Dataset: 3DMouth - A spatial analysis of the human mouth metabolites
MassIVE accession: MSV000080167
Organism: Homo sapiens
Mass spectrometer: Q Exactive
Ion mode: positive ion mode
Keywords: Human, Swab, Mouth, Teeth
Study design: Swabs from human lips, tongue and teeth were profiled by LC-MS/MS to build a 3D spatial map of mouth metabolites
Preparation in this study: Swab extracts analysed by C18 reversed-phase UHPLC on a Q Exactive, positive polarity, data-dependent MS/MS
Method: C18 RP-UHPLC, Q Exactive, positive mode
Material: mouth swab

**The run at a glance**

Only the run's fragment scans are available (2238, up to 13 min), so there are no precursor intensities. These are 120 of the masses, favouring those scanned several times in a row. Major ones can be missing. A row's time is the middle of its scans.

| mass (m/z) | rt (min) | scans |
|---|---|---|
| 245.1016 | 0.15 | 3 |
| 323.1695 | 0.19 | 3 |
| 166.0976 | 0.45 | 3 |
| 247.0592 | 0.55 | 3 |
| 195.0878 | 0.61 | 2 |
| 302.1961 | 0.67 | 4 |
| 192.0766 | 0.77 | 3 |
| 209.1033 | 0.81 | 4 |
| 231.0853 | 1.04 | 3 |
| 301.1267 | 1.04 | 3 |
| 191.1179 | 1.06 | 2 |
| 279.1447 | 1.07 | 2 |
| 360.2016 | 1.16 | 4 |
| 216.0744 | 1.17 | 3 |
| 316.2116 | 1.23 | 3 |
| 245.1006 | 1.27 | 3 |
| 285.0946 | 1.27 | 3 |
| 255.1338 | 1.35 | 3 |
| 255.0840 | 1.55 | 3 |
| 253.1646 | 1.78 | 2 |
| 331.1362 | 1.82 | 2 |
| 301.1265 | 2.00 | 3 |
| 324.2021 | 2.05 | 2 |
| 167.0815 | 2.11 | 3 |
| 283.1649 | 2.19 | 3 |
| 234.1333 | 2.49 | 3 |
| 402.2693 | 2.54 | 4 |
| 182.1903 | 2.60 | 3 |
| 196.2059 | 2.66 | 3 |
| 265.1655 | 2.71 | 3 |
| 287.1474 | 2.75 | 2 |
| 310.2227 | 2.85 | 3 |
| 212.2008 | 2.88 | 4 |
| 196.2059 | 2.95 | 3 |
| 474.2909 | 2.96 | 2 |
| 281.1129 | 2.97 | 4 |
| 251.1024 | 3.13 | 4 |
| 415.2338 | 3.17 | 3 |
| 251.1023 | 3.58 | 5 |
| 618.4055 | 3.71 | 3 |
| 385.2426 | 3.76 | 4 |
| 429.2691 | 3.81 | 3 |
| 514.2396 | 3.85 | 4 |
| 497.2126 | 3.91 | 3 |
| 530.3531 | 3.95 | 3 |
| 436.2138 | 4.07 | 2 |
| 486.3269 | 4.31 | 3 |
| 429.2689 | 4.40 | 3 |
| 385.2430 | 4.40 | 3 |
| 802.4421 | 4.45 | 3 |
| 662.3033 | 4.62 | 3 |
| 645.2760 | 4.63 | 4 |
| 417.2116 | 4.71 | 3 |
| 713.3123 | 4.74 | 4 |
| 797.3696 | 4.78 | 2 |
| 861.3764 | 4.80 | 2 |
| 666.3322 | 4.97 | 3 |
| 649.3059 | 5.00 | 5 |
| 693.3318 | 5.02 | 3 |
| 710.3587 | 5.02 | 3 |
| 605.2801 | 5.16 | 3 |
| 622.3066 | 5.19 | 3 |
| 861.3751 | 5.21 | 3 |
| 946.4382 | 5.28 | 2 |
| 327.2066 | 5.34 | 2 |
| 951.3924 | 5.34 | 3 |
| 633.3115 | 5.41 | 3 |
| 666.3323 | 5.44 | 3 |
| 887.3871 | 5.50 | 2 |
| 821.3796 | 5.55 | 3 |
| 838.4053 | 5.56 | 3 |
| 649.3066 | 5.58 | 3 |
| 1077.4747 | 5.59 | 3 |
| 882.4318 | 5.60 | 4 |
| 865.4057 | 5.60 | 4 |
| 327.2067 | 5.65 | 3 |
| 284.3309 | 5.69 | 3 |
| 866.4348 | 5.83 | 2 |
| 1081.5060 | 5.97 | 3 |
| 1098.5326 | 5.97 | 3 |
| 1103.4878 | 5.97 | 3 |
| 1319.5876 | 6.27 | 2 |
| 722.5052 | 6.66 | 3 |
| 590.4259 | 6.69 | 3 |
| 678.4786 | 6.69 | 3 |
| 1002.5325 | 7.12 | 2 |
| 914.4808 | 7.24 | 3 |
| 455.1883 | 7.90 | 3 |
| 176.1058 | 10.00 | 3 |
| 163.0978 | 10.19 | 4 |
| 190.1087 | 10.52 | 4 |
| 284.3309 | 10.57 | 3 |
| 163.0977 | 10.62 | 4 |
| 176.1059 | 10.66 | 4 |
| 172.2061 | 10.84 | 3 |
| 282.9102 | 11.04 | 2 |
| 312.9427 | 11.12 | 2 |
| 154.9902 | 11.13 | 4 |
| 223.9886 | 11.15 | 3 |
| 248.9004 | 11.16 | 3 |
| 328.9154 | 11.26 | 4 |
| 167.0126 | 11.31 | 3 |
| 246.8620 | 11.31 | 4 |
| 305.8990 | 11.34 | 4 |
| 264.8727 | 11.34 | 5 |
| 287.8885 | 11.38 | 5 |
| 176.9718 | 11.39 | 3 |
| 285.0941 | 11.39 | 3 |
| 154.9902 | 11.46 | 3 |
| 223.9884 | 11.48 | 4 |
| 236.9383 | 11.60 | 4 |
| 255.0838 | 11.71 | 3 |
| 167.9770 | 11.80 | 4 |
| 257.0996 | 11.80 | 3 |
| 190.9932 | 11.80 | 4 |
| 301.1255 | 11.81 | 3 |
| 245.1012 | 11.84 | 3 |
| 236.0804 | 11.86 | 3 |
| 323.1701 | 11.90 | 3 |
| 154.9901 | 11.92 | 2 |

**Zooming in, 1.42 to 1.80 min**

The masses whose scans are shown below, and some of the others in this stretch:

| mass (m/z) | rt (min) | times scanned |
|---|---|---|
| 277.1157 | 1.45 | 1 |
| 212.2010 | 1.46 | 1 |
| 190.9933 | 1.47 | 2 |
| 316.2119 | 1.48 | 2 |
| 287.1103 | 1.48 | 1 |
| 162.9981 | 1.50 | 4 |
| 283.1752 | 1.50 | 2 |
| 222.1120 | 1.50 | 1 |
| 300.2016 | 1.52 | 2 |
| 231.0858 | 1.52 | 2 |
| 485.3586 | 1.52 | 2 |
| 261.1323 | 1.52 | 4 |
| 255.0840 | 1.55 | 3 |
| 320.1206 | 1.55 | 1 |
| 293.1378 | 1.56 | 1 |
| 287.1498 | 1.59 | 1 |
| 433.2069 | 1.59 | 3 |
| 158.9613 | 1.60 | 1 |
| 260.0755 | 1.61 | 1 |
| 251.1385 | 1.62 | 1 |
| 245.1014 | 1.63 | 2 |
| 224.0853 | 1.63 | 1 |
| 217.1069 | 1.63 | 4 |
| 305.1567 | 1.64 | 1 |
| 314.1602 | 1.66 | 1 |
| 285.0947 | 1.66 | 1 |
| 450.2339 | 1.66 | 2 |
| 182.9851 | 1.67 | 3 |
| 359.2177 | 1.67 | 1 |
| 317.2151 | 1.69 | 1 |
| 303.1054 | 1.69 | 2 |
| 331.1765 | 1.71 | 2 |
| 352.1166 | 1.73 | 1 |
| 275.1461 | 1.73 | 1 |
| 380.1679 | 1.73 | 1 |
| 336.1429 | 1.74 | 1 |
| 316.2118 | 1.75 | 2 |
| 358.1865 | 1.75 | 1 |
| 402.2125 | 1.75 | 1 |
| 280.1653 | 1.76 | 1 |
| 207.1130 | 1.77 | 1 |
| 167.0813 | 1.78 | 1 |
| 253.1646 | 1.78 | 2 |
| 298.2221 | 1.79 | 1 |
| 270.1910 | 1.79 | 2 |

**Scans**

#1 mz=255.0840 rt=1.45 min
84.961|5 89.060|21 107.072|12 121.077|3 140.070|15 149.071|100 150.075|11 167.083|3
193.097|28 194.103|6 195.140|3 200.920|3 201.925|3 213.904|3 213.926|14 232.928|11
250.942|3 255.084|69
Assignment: Tentative composition C10H16NaO6+. Another ion of the same compound would help confirm this. Some main peaks are unassigned, so the spectrum may be mixed.

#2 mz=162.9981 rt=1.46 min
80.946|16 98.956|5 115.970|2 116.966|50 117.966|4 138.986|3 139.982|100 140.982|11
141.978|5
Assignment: Likely inorganic or metal-containing ion.

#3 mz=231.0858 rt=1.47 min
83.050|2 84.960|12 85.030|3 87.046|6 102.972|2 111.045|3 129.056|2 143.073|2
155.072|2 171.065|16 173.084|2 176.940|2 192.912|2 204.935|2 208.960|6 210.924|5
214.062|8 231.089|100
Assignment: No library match. No confident formula. Neutral losses: C2H4O2 to 171.065, C6H10O4 to 85.030. By mass alone: 87.046 C4H7O2+, 85.030 C4H5O2+.

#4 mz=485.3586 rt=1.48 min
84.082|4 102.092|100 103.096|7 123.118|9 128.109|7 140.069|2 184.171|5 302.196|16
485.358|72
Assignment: [M+H]+ of C26H48N2O6, probably CC1(C)CC(OC(=O)CCC(=O)OC2CC(C)(C)N(CCO)C(C)(C)C2)CC(C)(C)N1CCO.
Assigned peaks: 485.358 C26H49N2O6+ precursor; 302.196 C15H28NO5+ from *OC(=O)CCC(=O)OC1CC(C)(C)N(CCO)C(C)(C)C1; 184.171 C11H22NO+ from *C1CC(C)(C)N(CCO)C(C)(C)C1; 128.109 C7H14NO+; 123.118 C9H15+; 102.092 C5H12NO+
Possible structures for C26H48N2O6 [M+H]+ (probability): CC1(C)CC(OC(=O)CCC(=O)OC2CC(C)(C)N(CCO)C(C)(C)C2)CC(C)(C)N1CCO 0.72; CCON1C(C)(C)CC(OC(=O)CCC(=O)OC2CC(C)(C)N(OCC)C(C)(C)C2)CC1(C)C 0.04; none of these 0.24

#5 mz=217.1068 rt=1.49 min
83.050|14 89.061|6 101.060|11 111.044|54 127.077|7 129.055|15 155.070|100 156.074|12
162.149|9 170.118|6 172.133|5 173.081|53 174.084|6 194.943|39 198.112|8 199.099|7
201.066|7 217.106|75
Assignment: Tentative composition C10H17O5+.
Assigned peaks: 217.106 C10H17O5+ precursor; 199.099 C10H15O4+; 173.081 C8H13O4+; 129.055 C6H9O3+; 127.077 C7H11O2+; 111.044 C6H7O2+; 101.060 C5H9O2+; 89.061 C4H9O2+; 83.050 C5H7O+

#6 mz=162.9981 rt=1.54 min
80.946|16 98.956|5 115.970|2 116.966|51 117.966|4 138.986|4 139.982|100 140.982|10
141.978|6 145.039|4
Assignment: Likely inorganic or metal-containing ion.

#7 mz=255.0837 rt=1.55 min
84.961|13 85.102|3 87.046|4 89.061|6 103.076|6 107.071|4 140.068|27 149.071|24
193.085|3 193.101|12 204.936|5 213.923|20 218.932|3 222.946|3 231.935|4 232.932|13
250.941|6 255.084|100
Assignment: Tentative composition C10H16NaO6+. Another ion of the same compound would help confirm this.

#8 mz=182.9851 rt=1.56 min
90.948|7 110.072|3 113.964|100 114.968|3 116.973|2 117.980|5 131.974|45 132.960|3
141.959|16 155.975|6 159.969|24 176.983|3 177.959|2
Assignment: Likely inorganic or metal-containing ion.

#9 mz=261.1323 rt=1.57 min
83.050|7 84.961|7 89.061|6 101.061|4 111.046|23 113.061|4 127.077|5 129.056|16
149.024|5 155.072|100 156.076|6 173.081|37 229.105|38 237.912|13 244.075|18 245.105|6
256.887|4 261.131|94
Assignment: Likely magnesium adduct ion: MgC12H19N3O2+.

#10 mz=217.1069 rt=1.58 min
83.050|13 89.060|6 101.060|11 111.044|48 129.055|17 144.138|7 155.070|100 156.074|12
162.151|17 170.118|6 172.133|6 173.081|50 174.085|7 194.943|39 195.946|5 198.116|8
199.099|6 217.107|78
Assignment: Tentative composition C10H17O5+.
Assigned peaks: 217.107 C10H17O5+ precursor; 199.099 C10H15O4+; 173.081 C8H13O4+; 129.055 C6H9O3+; 111.044 C6H7O2+; 101.060 C5H9O2+; 89.060 C4H9O2+; 83.050 C5H7O+

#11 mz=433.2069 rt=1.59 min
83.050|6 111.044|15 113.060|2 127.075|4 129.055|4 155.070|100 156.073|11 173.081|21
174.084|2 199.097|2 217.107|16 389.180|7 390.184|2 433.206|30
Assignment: Tentatively 1,4,7,14,17,20-hexaoxacyclohexacosane-8,13,21,26-tetrone, O=C1CCCCC(=O)OCCOCCOC(=O)CCCCC(=O)OCCOCCO1 (C20H32O10, [M+H]+). Class: Carboxylic acids and derivatives.
Assigned peaks: 433.206 C20H33O10+ precursor; 389.180 C18H29O9+; 217.107 C10H17O5+; 173.081 C8H13O4+; 129.055 C6H9O3+; 127.075 C7H11O2+; 111.044 C6H7O2+; 83.050 C5H7O+
Possible structures for C20H32O10 [M+H]+ (probability): 1,4,7,14,17,20-hexaoxacyclohexacosane-8,13,21,26-tetrone, O=C1CCCCC(=O)OCCOCCOC(=O)CCCCC(=O)OCCOCCO1 0.67; none of these 0.33

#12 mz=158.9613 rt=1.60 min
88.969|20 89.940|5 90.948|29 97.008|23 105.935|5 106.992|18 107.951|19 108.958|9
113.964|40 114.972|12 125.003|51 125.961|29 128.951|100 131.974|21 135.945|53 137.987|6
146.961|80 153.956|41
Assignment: Likely salt cluster ion.

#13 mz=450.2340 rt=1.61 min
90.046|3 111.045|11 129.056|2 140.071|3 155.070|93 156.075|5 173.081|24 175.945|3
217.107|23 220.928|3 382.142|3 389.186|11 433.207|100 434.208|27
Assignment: [M+NH4]+ of C20H32O10, probably 1,4,7,14,17,20-hexaoxacyclohexacosane-8,13,21,26-tetrone, O=C1CCCCC(=O)OCCOCCOC(=O)CCCCC(=O)OCCOCCO1. Class: Carboxylic acids and derivatives.
Assigned peaks: 433.207 C20H33O10+; 389.186 C18H29O9+; 217.107 C10H17O5+; 173.081 C8H13O4+; 111.045 C6H7O2+
Possible structures for C20H32O10 [M+NH4]+ (probability): 1,4,7,14,17,20-hexaoxacyclohexacosane-8,13,21,26-tetrone, O=C1CCCCC(=O)OCCOCCOC(=O)CCCCC(=O)OCCOCCO1 0.73; none of these 0.27

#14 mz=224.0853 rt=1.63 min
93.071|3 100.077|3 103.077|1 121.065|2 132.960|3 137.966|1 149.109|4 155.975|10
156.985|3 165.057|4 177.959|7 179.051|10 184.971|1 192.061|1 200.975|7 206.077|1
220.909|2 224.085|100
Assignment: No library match. No confident formula. Neutral losses: H2O to 206.077, CH4O to 192.061. By mass alone: 93.071 C7H9+.

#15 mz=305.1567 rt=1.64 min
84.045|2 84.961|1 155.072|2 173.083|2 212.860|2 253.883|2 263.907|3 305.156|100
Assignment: Ion C12H26NaO7+, likely [M+Na]+ of C12H26O7; structure open.

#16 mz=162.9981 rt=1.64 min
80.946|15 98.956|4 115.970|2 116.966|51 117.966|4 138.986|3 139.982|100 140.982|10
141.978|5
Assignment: Likely inorganic or metal-containing ion.

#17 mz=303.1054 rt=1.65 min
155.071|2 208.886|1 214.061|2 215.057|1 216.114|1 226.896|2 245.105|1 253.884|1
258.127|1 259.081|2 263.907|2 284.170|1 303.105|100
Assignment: Tentative composition C11H20NaO8+. A better scan would help confirm this.

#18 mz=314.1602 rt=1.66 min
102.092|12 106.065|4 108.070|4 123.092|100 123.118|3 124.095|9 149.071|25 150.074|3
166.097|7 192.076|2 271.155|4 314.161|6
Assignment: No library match. No confident formula.

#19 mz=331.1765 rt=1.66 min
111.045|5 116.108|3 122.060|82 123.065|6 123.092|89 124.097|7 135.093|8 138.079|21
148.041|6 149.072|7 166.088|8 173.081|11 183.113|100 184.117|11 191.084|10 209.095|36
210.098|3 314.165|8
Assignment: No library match. Candidate ion formulas, none certain: C17H23N4O3+ 0.34.

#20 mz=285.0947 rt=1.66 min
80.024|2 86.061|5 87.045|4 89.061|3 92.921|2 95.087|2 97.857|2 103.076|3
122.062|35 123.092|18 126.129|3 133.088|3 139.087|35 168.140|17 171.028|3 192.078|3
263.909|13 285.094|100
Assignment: Tentative composition C11H18NaO7+. Another ion of the same compound would help confirm this. Some main peaks are unassigned, so the spectrum may be mixed.

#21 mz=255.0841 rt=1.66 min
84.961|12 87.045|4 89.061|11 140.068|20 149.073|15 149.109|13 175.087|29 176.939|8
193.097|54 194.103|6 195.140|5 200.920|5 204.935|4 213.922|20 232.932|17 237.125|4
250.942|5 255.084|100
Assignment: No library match. No confident formula. By mass alone: 89.061 C4H9O2+, 87.045 C4H7O2+.

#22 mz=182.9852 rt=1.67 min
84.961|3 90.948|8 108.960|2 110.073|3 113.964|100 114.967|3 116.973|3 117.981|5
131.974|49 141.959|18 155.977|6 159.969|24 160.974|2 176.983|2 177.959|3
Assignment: Likely inorganic or metal-containing ion.

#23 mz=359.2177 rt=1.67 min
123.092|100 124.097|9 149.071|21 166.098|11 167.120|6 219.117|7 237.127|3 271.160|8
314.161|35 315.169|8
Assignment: Tentative composition C18H27N6O2+.
Assigned peaks: 314.161 C16H20N5O2+; 167.120 C9H15N2O+; 166.098 C8H12N3O+; 149.071 C8H9N2O+; 123.092 C7H11N2+

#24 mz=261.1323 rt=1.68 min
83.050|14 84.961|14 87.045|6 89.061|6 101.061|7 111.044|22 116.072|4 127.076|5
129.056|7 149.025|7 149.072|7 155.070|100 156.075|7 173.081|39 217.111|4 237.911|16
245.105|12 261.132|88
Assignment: Likely magnesium adduct ion: MgC12H19N3O2+.

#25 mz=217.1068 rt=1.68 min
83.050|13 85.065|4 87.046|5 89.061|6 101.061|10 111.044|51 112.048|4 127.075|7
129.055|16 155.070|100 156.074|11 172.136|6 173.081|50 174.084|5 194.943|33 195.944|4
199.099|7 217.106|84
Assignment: Tentative composition C10H17O5+.
Assigned peaks: 217.106 C10H17O5+ precursor; 199.099 C10H15O4+; 173.081 C8H13O4+; 129.055 C6H9O3+; 127.075 C7H11O2+; 111.044 C6H7O2+; 101.061 C5H9O2+; 89.061 C4H9O2+; 87.046 C4H7O2+; 85.065 C5H9O+; 83.050 C5H7O+

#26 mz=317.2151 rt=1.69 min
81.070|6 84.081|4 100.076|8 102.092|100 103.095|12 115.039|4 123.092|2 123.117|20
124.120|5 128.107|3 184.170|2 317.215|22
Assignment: Ion C16H30NO5+, likely [M+H]+ of C16H29NO5; structure open. The selected precursor is its M+1 isotope peak.

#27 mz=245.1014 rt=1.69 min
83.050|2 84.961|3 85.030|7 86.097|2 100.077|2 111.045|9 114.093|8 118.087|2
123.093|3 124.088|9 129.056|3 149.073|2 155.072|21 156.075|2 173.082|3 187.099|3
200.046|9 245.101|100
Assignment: Tentative composition C10H14N4NaO2+. A better scan would help confirm this.
Assigned peaks: 245.101 C10H14N4NaO2+ precursor; 187.099 C10H11N4+; 149.073 C8H9N2O+; 123.093 C7H11N2+; 118.087 C5H12NO2+; 114.093 C6H12NO+; 111.045 C6H7O2+; 100.077 C5H10NO+; 86.097 C5H12N+; 85.030 C4H5O2+; 83.050 C5H7O+

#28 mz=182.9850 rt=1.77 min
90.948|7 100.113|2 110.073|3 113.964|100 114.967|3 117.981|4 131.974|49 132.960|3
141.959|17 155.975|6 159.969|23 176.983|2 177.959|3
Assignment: Likely inorganic or metal-containing ion.

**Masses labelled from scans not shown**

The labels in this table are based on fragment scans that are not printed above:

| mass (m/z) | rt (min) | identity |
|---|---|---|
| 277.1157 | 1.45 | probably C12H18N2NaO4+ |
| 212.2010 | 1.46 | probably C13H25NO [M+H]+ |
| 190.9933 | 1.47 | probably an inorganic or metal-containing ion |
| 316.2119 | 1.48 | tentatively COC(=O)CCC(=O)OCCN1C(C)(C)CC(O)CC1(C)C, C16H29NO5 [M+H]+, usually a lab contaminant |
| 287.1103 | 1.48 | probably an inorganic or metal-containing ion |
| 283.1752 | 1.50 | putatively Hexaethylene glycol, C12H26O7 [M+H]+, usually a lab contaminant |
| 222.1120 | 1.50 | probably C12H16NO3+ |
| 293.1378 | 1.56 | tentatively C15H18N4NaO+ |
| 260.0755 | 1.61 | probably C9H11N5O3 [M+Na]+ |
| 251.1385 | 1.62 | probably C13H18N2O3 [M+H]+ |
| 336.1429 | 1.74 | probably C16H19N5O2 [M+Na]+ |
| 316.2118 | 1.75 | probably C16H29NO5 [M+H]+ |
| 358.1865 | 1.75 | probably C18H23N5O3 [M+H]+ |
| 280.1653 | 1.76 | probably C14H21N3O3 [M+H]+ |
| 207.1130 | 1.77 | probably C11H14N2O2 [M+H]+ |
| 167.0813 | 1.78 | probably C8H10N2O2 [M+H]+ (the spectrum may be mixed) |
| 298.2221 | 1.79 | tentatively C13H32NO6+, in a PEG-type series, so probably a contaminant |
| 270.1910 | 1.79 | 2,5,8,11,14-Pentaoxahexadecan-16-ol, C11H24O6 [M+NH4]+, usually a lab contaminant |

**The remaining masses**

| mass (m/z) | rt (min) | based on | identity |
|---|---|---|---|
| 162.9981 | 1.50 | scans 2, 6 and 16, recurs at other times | probably an inorganic or metal-containing ion (perhaps background, or a peak's tail) |
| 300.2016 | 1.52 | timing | probably [M+NH4]+ of the molecule that gives 283.1752 (putatively Hexaethylene glycol), usually a lab contaminant |
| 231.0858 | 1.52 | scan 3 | no label |
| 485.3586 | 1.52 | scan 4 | likely CC1(C)CC(OC(=O)CCC(=O)OC2CC(C)(C)N(CCO)C(C)(C)C2)CC(C)(C)N1CCO, C26H48N2O6 [M+H]+, usually a lab contaminant |
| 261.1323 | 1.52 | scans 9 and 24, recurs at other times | probably a magnesium adduct ion (perhaps background, or a peak's tail) |
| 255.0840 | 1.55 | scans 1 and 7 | tentatively C10H16NaO6+ (the spectrum may be mixed) |
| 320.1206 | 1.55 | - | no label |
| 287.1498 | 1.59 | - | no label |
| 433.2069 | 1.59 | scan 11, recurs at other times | tentatively 1,4,7,14,17,20-hexaoxacyclohexacosane-8,13,21,26-tetrone, C20H32O10 [M+H]+, usually a lab contaminant (perhaps background, or a peak's tail) |
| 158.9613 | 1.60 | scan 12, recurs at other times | probably a salt cluster ion (perhaps background, or a peak's tail) |
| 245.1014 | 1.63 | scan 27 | tentatively C10H14N4NaO2+ |
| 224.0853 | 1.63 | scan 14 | no label |
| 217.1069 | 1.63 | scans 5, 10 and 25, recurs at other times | tentatively C10H17O5+ (perhaps background, or a peak's tail) |
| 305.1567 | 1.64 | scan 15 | probably C12H26O7 [M+Na]+ |
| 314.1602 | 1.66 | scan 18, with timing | probably [M+H]+ of the molecule that gives 336.1429 (C16H19N5O2) |
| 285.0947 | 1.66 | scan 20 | tentatively C11H18NaO7+ (the spectrum may be mixed) |
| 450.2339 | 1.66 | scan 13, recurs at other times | likely 1,4,7,14,17,20-hexaoxacyclohexacosane-8,13,21,26-tetrone, C20H32O10 [M+NH4]+, usually a lab contaminant (perhaps background, or a peak's tail) |
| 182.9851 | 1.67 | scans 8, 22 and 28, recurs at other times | probably an inorganic or metal-containing ion (perhaps background, or a peak's tail) |
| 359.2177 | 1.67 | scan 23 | tentatively C18H27N6O2+ |
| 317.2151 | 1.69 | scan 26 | perhaps an isotope peak of C16H30NO5+ |
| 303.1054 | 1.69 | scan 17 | tentatively C11H20NaO8+ |
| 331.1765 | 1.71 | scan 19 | no label |
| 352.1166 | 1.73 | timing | probably [M+K]+ of the molecule that gives 336.1429 (C16H19N5O2) |
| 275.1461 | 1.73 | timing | probably [M+Na]+ of the molecule that gives 270.1910 (2,5,8,11,14-Pentaoxahexadecan-16-ol), usually a lab contaminant |
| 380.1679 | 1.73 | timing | probably [M+Na]+ of the molecule that gives 358.1865 (C18H23N5O3) |
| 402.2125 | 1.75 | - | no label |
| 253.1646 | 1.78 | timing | probably [M+H]+ of the molecule that gives 270.1910 (2,5,8,11,14-Pentaoxahexadecan-16-ol), usually a lab contaminant |

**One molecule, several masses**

- At 1.50 min, 2 masses probably come from one molecule, putatively Hexaethylene glycol (C12H26O7), usually a lab contaminant: 283.1752 [M+H]+ and 300.2016 [M+NH4]+.
- At 1.74 min, 3 masses probably come from one molecule, C16H19N5O2: 336.1429 [M+Na]+, 314.1602 [M+H]+ and 352.1166 [M+K]+.
- At 1.75 min, 2 masses probably come from one molecule, C18H23N5O3: 358.1865 [M+H]+ and 380.1679 [M+Na]+.
- At 1.79 min, 3 masses probably come from one molecule, 2,5,8,11,14-Pentaoxahexadecan-16-ol (C11H24O6), usually a lab contaminant: 270.1910 [M+NH4]+, 253.1646 [M+H]+ and 275.1461 [M+Na]+.